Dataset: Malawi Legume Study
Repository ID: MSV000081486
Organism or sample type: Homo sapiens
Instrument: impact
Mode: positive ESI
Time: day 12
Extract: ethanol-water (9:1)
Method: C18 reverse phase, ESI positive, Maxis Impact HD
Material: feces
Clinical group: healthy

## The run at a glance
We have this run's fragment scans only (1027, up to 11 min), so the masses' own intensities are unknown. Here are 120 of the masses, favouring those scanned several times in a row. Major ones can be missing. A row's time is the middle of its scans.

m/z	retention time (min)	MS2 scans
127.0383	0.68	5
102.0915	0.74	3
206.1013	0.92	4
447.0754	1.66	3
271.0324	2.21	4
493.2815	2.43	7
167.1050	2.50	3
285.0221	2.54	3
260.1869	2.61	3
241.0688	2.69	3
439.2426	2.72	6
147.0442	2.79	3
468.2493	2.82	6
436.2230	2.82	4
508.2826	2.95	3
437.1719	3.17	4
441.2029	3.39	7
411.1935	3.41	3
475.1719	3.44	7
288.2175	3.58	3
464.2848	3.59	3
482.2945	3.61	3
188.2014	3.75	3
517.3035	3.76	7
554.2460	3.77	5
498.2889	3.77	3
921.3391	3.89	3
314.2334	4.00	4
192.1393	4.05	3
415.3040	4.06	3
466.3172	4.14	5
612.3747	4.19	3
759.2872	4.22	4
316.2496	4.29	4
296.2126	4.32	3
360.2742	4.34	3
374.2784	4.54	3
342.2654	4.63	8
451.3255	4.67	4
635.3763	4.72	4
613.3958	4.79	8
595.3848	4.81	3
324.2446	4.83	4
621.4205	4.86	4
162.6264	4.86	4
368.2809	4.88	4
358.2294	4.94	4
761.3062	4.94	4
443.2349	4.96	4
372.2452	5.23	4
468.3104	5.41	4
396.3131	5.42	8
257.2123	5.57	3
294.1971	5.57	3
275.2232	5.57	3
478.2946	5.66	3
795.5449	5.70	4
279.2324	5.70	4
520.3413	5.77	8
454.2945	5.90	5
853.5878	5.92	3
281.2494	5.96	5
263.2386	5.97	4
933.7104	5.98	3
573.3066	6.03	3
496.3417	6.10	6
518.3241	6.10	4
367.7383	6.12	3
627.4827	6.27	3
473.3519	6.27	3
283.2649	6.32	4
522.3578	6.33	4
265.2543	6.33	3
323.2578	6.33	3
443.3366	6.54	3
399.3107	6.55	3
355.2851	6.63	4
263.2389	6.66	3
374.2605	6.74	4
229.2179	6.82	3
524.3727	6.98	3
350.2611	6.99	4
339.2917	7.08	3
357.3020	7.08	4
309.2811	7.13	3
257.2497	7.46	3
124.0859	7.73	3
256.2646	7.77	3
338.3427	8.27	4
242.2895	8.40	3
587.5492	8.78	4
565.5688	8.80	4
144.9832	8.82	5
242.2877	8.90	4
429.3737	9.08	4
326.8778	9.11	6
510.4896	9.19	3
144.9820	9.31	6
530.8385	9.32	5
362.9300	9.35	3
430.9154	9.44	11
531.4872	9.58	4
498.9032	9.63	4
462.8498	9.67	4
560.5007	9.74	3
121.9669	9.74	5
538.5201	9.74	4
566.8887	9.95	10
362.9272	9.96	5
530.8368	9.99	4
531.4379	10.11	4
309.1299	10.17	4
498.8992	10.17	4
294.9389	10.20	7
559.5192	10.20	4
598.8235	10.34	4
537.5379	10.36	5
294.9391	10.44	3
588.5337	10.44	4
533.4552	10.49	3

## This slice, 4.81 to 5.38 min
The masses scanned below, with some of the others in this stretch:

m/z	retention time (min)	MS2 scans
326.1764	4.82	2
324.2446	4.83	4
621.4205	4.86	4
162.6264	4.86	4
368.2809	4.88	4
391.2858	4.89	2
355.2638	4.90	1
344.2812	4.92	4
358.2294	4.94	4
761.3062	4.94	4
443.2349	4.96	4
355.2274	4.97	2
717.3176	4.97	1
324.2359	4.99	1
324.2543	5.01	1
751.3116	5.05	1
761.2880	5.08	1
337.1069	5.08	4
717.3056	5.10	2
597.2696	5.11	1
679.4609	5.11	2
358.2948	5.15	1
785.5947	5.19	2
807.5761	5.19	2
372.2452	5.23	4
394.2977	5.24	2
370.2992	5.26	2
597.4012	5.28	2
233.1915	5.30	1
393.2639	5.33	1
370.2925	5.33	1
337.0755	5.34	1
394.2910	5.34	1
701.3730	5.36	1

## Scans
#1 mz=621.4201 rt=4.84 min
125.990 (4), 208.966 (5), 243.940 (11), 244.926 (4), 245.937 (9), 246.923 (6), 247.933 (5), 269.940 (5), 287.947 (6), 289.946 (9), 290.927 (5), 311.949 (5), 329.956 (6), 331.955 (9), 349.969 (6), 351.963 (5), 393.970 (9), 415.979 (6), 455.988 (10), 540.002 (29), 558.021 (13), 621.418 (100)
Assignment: The ion is C30H62NaO11+. Another ion of the same compound would help confirm this.

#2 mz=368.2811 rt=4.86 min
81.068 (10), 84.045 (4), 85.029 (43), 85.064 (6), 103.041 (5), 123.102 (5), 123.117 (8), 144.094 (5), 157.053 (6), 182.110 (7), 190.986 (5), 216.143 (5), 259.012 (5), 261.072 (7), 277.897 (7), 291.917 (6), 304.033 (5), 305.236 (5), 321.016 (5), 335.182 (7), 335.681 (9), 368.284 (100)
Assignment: Tentative composition C21H38NO4+.

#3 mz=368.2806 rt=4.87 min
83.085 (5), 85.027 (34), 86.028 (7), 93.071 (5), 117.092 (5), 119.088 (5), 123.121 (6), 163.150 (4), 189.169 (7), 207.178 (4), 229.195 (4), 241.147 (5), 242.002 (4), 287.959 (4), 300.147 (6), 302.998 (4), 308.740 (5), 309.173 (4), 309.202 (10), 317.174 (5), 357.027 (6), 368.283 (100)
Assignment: Tentative composition C21H38NO4+.

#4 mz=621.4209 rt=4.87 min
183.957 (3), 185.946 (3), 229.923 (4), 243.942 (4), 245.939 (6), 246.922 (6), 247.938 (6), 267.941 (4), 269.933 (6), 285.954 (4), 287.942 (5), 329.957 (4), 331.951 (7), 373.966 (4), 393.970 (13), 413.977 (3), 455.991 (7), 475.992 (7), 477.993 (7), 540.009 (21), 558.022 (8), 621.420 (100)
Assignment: The ion is C30H62NaO11+. Another ion of the same compound would help confirm this.

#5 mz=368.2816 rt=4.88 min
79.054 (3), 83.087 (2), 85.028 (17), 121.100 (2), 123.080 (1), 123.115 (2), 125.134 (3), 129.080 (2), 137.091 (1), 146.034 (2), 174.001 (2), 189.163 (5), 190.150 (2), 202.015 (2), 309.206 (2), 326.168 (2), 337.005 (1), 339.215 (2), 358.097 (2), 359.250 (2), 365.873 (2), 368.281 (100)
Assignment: Tentative composition C21H38NO4+. Class: Fatty Acyls.
Assigned peaks:
  79.054: C6H7+
  83.087: C6H11+
  85.028: C4H5O2+
  121.100: C9H13+
  123.080: C8H11O+
  125.134: C9H17+
  189.163: C14H21+ (loss of C7H17NO4)
  309.206: C18H29O4+ (loss of C3H9N)
  368.281: C21H38NO4+ (precursor)

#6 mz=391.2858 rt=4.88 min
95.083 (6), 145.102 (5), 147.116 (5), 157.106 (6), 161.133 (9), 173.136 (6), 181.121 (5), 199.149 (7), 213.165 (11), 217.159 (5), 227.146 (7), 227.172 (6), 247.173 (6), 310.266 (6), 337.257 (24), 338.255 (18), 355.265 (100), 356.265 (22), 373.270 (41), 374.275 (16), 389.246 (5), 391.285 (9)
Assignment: [M+H]+ of C24H38O4; a weak lead is 3a,7k-chenodeoxy-cholic-acid, CC(CCC(=O)O)C1CCC2C3C(=O)CC4CC(O)CCC4(C)C3CCC12C or something close to it.
Possible structures (probability):
  3a,7k-chenodeoxy-cholic-acid, CC(CCC(=O)O)C1CCC2C3C(=O)CC4CC(O)CCC4(C)C3CCC12C as [M+H]+: 0.29
  3beta-Hydroxy-11-oxo-5beta-cholan-24-oic Acid, CC(CCC(=O)O)C1CCC2C3CCC4CC(O)CCC4(C)C3C(=O)CC12C as [M+H]+: 0.09
  CC(CCC(=O)O)C1CCC2C3CC(=O)C4CC(O)CCC4(C)C3CCC12C as [M+H]+: 0.08
  6a,12a-Dihydroxylithocholic acid, CC(CCC(=O)O)C1CCC2C3CC(O)C4CC(O)CCC4(C)C3CC(O)C12C as [M+H-H2O]+: 0.05
  CC(CCC(=O)O)C1CCC2C3CCC4CCCCC4(C)C3C(=O)C(O)C12C as [M+H]+: 0.03
  none of these: 0.46
Assigned peaks:
  145.102: C11H13+
  147.116: C11H15+
  161.133: C12H17+
  181.121: C11H17O2+
  199.149: C15H19+ (loss of C9H20O4)
  213.165: C16H21+ (loss of C8H18O4)
  217.159: C15H21O+ (loss of C9H18O3)
  247.173: C16H23O2+ (loss of C8H16O2)
  337.257: C24H33O+ (loss of 3 H2O)
  355.265: C24H35O2+ (loss of 2 H2O)
  391.285: C24H39O4+ (precursor)

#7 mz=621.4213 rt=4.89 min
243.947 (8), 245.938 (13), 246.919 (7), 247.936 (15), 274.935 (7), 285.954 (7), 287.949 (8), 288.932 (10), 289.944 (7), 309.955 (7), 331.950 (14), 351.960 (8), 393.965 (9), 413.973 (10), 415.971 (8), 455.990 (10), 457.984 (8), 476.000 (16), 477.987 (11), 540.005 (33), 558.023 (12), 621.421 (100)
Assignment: The ion is C30H62NaO11+. Another ion of the same compound would help confirm this. Much of the strong signal is not assigned to this ion.

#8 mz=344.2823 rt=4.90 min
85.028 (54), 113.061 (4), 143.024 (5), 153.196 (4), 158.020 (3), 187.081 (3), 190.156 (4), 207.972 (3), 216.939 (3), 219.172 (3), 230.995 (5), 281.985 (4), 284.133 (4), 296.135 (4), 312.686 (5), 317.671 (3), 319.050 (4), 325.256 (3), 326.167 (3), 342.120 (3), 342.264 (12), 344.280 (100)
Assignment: Tentative composition C19H38NO4+.
Assigned peaks:
  85.028: C4H5O2+
  113.061: C6H9O2+
  344.280: C19H38NO4+ (precursor)

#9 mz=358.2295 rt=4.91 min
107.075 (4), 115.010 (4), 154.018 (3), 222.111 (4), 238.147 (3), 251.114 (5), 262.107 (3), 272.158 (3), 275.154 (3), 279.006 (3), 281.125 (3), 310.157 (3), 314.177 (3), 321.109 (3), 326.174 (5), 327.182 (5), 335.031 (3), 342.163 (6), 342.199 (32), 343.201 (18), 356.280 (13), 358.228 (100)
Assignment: Tentative composition C24H28N3+.

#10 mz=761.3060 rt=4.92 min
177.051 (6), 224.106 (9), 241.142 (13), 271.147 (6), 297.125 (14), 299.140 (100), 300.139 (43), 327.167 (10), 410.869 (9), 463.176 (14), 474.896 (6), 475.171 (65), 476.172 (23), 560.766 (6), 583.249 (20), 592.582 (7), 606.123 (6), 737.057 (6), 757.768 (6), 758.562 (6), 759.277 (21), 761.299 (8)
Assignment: C39H45N4O12+; most likely C39H44N4O12 as [M+H]+. No structure assigned. A better scan would help confirm this.
Possible structures for C39H44N4O12 [M+H]+ (probability):
  Bilirubin glucuronide, C=CC1=C(C)C(=Cc2[nH]c(Cc3[nH]c(C=C4NC(=O)C(C)=C4C=C)c(C)c3CCC(=O)O)c(CCC(=O)OC3OC(C(=O)O)C(O)C(O)C3O)c2C)NC1=O: 0.15
  mono(glucosyluronic acid)bilirubin, C=CC1=C(C)C(=Cc2[nH]c(Cc3[nH]c(C=C4NC(=O)C(C)=C4C=C)c(C)c3CCC(=O)OC3OC(C(=O)O)C(O)C(O)C3O)c(CCC(=O)O)c2C)NC1=O: 0.08
  C=CC1=C(C)C(=Cc2[nH]c(Cc3[nH]c(C=C4NC(=O)C(C)=C4C=C)c(C)c3CCC(=O)O)c(CCC(=O)OC3C(O)OC(C(=O)O)C(O)C3O)c2C)NC1=O: 0.04
  C=CC1=C(C)C(=Cc2[nH]c(Cc3[nH]c(C=C4NC(=O)C(C)=C4C=C)c(C)c3CCC(=O)OC3C(O)C(O)OC(C(=O)O)C3O)c(CCC(=O)O)c2C)NC1=O: 0.03
  none of these: 0.70
Assigned peaks:
  177.051: C5H9N2O5+
  299.140: C17H19N2O3+
  761.299: C39H45N4O12+ (precursor)

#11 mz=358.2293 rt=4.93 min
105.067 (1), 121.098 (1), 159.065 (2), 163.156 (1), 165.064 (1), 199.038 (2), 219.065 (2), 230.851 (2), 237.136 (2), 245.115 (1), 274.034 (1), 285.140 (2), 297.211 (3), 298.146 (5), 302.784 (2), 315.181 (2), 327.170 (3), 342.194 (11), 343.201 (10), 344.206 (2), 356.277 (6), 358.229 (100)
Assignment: [M]+ of C24H28N3; best candidate, uncertain: CNc1ccc(C(=C2C=CC(=[N+](C)C)C=C2)c2ccc(N(C)C)cc2)cc1.

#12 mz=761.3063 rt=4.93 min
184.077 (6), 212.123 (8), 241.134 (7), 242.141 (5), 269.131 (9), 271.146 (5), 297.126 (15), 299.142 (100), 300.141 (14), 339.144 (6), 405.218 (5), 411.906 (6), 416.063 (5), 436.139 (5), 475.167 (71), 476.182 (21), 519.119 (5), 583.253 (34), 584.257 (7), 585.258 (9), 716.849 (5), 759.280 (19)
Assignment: C39H45N4O12+; most likely C39H44N4O12 as [M+H]+. No structure assigned. A better scan would help confirm this.
Possible structures for C39H44N4O12 [M+H]+ (probability):
  Bilirubin glucuronide, C=CC1=C(C)C(=Cc2[nH]c(Cc3[nH]c(C=C4NC(=O)C(C)=C4C=C)c(C)c3CCC(=O)O)c(CCC(=O)OC3OC(C(=O)O)C(O)C(O)C3O)c2C)NC1=O: 0.15
  mono(glucosyluronic acid)bilirubin, C=CC1=C(C)C(=Cc2[nH]c(Cc3[nH]c(C=C4NC(=O)C(C)=C4C=C)c(C)c3CCC(=O)OC3OC(C(=O)O)C(O)C(O)C3O)c(CCC(=O)O)c2C)NC1=O: 0.08
  C=CC1=C(C)C(=Cc2[nH]c(Cc3[nH]c(C=C4NC(=O)C(C)=C4C=C)c(C)c3CCC(=O)O)c(CCC(=O)OC3C(O)OC(C(=O)O)C(O)C3O)c2C)NC1=O: 0.04
  C=CC1=C(C)C(=Cc2[nH]c(Cc3[nH]c(C=C4NC(=O)C(C)=C4C=C)c(C)c3CCC(=O)OC3C(O)C(O)OC(C(=O)O)C3O)c(CCC(=O)O)c2C)NC1=O: 0.03
  none of these: 0.70
Assigned peaks:
  184.077: C12H10NO+
  212.123: C6H18N3O5+
  241.134: C15H17N2O+
  242.141: C12H20NO4+
  519.119: C25H19N4O9+

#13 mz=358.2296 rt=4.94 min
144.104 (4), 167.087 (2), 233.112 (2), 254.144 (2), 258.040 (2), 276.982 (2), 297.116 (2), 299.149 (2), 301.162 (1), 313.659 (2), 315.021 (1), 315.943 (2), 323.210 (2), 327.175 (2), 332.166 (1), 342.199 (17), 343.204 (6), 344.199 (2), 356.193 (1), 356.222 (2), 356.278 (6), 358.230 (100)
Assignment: Tentative composition C24H28N3+.
Possible structures for C24H28N3 [M]+ (probability):
  CNc1ccc(C(=C2C=CC(=[N+](C)C)C=C2)c2ccc(N(C)C)cc2)cc1: 0.21
  none of these: 0.79
Assigned peaks:
  167.087: C13H11+ (loss of C11H17N3)
  342.199: C23H24N3+ (loss of CH4)
  358.230: C24H28N3+ (precursor)

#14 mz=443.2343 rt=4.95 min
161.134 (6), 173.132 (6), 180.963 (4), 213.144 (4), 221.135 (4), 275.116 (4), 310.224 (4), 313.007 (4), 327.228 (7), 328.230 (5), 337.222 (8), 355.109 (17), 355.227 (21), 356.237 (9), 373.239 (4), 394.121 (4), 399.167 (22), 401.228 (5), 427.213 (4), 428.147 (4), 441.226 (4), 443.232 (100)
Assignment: The ion is C28H31N2O3+. A better scan would help confirm this.

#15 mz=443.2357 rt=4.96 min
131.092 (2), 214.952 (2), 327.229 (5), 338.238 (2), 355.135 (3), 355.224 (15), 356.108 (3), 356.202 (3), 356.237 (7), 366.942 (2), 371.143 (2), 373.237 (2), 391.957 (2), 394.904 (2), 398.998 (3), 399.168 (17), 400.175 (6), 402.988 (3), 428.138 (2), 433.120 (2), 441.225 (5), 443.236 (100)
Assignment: Tentative composition C28H31N2O3+.

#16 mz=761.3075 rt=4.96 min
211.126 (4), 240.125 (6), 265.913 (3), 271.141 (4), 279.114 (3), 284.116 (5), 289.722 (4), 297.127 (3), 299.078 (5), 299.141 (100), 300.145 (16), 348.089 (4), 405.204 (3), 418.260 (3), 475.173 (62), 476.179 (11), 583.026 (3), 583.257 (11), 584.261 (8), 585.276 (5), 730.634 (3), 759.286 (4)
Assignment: Tentative composition C39H45N4O12+.
Assigned peaks:
  211.126: C14H15N2+
  240.125: C12H18NO4+

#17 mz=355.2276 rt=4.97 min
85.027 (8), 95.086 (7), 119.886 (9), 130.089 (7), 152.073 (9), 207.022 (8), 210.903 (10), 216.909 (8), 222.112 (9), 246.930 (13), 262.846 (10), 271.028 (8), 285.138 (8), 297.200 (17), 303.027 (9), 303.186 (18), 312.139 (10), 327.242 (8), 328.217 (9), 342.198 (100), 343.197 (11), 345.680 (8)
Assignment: The ion is C23H31O3+. May be an in-source fragment. Much of the strong signal is not assigned to this ion.

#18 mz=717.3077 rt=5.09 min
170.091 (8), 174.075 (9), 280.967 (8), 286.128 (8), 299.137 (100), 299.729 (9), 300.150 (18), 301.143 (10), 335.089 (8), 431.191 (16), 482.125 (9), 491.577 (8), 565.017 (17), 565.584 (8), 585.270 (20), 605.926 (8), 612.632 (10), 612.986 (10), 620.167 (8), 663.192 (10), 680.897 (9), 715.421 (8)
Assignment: Tentative composition C38H45N4O10+. A better scan would help confirm this.
Possible structures for C38H44N4O10 [M+H]+ (probability):
  C=CC1=C(C)C(=Cc2[nH]c(Cc3[nH]c(C=C4NC(=O)C(C)=C4C=C)c(C)c3CCC(=O)O)c(CCC(=O)OC3OCC(O)C(O)C3O)c2C)NC1=O: 0.25
  none of these: 0.75
Assigned peaks:
  300.150: C20H18N3+

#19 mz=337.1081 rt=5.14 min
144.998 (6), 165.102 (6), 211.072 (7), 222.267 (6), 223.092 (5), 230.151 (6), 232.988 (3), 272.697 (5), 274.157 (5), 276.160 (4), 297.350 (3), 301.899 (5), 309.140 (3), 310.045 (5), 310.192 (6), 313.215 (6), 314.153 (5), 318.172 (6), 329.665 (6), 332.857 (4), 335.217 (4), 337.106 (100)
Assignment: The ion is C20H17O5+. A better scan would help confirm this.

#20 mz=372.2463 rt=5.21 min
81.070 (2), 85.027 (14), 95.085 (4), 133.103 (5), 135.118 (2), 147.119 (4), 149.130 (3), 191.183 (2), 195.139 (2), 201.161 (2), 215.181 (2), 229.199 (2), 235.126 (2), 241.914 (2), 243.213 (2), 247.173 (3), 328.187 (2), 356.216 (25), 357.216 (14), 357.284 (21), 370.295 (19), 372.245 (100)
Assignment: Tentative composition C25H30N3+.

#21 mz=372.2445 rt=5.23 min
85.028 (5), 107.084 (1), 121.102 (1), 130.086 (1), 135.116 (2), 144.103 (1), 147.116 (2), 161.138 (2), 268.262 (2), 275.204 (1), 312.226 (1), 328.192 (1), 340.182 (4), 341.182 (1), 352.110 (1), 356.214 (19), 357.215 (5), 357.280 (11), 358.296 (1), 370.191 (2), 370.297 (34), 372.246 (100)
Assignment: Tentative composition C25H30N3+.

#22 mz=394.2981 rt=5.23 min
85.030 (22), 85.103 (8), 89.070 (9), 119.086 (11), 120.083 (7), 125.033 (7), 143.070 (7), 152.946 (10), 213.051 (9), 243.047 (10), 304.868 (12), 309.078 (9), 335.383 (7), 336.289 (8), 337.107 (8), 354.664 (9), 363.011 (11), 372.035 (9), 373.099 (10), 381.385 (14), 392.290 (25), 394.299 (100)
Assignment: Tentative composition C23H40NO4+. A better scan would help confirm this.

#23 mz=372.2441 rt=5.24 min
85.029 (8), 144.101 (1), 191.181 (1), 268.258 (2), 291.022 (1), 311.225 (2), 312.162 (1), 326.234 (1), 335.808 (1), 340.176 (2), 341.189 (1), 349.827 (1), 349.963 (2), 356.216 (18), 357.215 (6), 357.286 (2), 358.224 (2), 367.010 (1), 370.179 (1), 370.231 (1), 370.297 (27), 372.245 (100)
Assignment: Tentative composition C25H30N3+.

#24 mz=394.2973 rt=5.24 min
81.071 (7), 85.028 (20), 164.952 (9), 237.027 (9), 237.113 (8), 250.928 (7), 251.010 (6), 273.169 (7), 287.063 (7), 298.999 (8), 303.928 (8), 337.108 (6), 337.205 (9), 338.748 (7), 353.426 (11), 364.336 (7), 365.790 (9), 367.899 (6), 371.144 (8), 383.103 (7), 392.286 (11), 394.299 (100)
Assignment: Tentative composition C23H40NO4+. A better scan would help confirm this.

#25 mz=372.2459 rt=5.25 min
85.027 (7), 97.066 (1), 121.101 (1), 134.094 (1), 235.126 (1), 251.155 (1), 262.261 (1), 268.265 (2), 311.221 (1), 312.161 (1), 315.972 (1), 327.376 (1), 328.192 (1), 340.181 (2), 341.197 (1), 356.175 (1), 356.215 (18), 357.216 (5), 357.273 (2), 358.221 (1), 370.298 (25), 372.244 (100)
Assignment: The ion is C25H30N3+. A better scan would help confirm this.

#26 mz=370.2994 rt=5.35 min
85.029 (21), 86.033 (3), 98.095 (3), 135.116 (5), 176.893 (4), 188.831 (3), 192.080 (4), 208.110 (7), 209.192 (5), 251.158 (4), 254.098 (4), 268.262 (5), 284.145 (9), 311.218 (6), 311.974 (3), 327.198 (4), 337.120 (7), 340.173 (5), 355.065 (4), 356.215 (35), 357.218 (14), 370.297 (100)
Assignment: The ion is C21H40NO4+. A better scan would help confirm this.

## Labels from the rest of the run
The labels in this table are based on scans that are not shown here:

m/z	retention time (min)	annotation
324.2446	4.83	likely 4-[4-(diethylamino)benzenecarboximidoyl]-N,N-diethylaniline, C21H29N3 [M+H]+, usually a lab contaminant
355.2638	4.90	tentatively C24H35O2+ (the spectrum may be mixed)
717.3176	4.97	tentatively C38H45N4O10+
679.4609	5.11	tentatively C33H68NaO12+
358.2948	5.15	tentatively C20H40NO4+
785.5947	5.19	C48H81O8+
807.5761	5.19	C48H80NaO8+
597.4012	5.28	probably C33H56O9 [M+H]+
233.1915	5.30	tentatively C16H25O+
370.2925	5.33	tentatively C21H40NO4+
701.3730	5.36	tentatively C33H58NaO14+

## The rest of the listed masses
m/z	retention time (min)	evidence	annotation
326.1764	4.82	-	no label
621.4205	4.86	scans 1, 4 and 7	probably C30H62NaO11+
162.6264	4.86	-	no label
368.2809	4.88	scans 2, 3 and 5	tentatively C21H38NO4+
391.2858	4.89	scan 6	tentatively 3a,7k-chenodeoxy-cholic-acid or an isomer, C24H38O4 [M+H]+
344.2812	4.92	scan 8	tentatively C19H38NO4+
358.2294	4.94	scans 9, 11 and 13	tentatively CNc1ccc(C(=C2C=CC(=[N+](C)C)C=C2)c2ccc(N(C)C)cc2)cc1, C24H28N3 [M]+, usually a lab contaminant
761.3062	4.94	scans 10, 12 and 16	probably C39H44N4O12 [M+H]+
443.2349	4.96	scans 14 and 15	probably C28H31N2O3+
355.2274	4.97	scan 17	probably C23H31O3+ (the spectrum may be mixed)
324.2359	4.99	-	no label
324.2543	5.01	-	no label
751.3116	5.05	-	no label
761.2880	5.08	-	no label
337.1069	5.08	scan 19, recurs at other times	probably C20H17O5+ (perhaps background, or a peak's tail)
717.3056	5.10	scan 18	tentatively C38H45N4O10+
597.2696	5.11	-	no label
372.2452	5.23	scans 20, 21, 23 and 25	tentatively C25H30N3+
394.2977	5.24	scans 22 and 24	tentatively C23H40NO4+
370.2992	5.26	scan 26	probably C21H40NO4+
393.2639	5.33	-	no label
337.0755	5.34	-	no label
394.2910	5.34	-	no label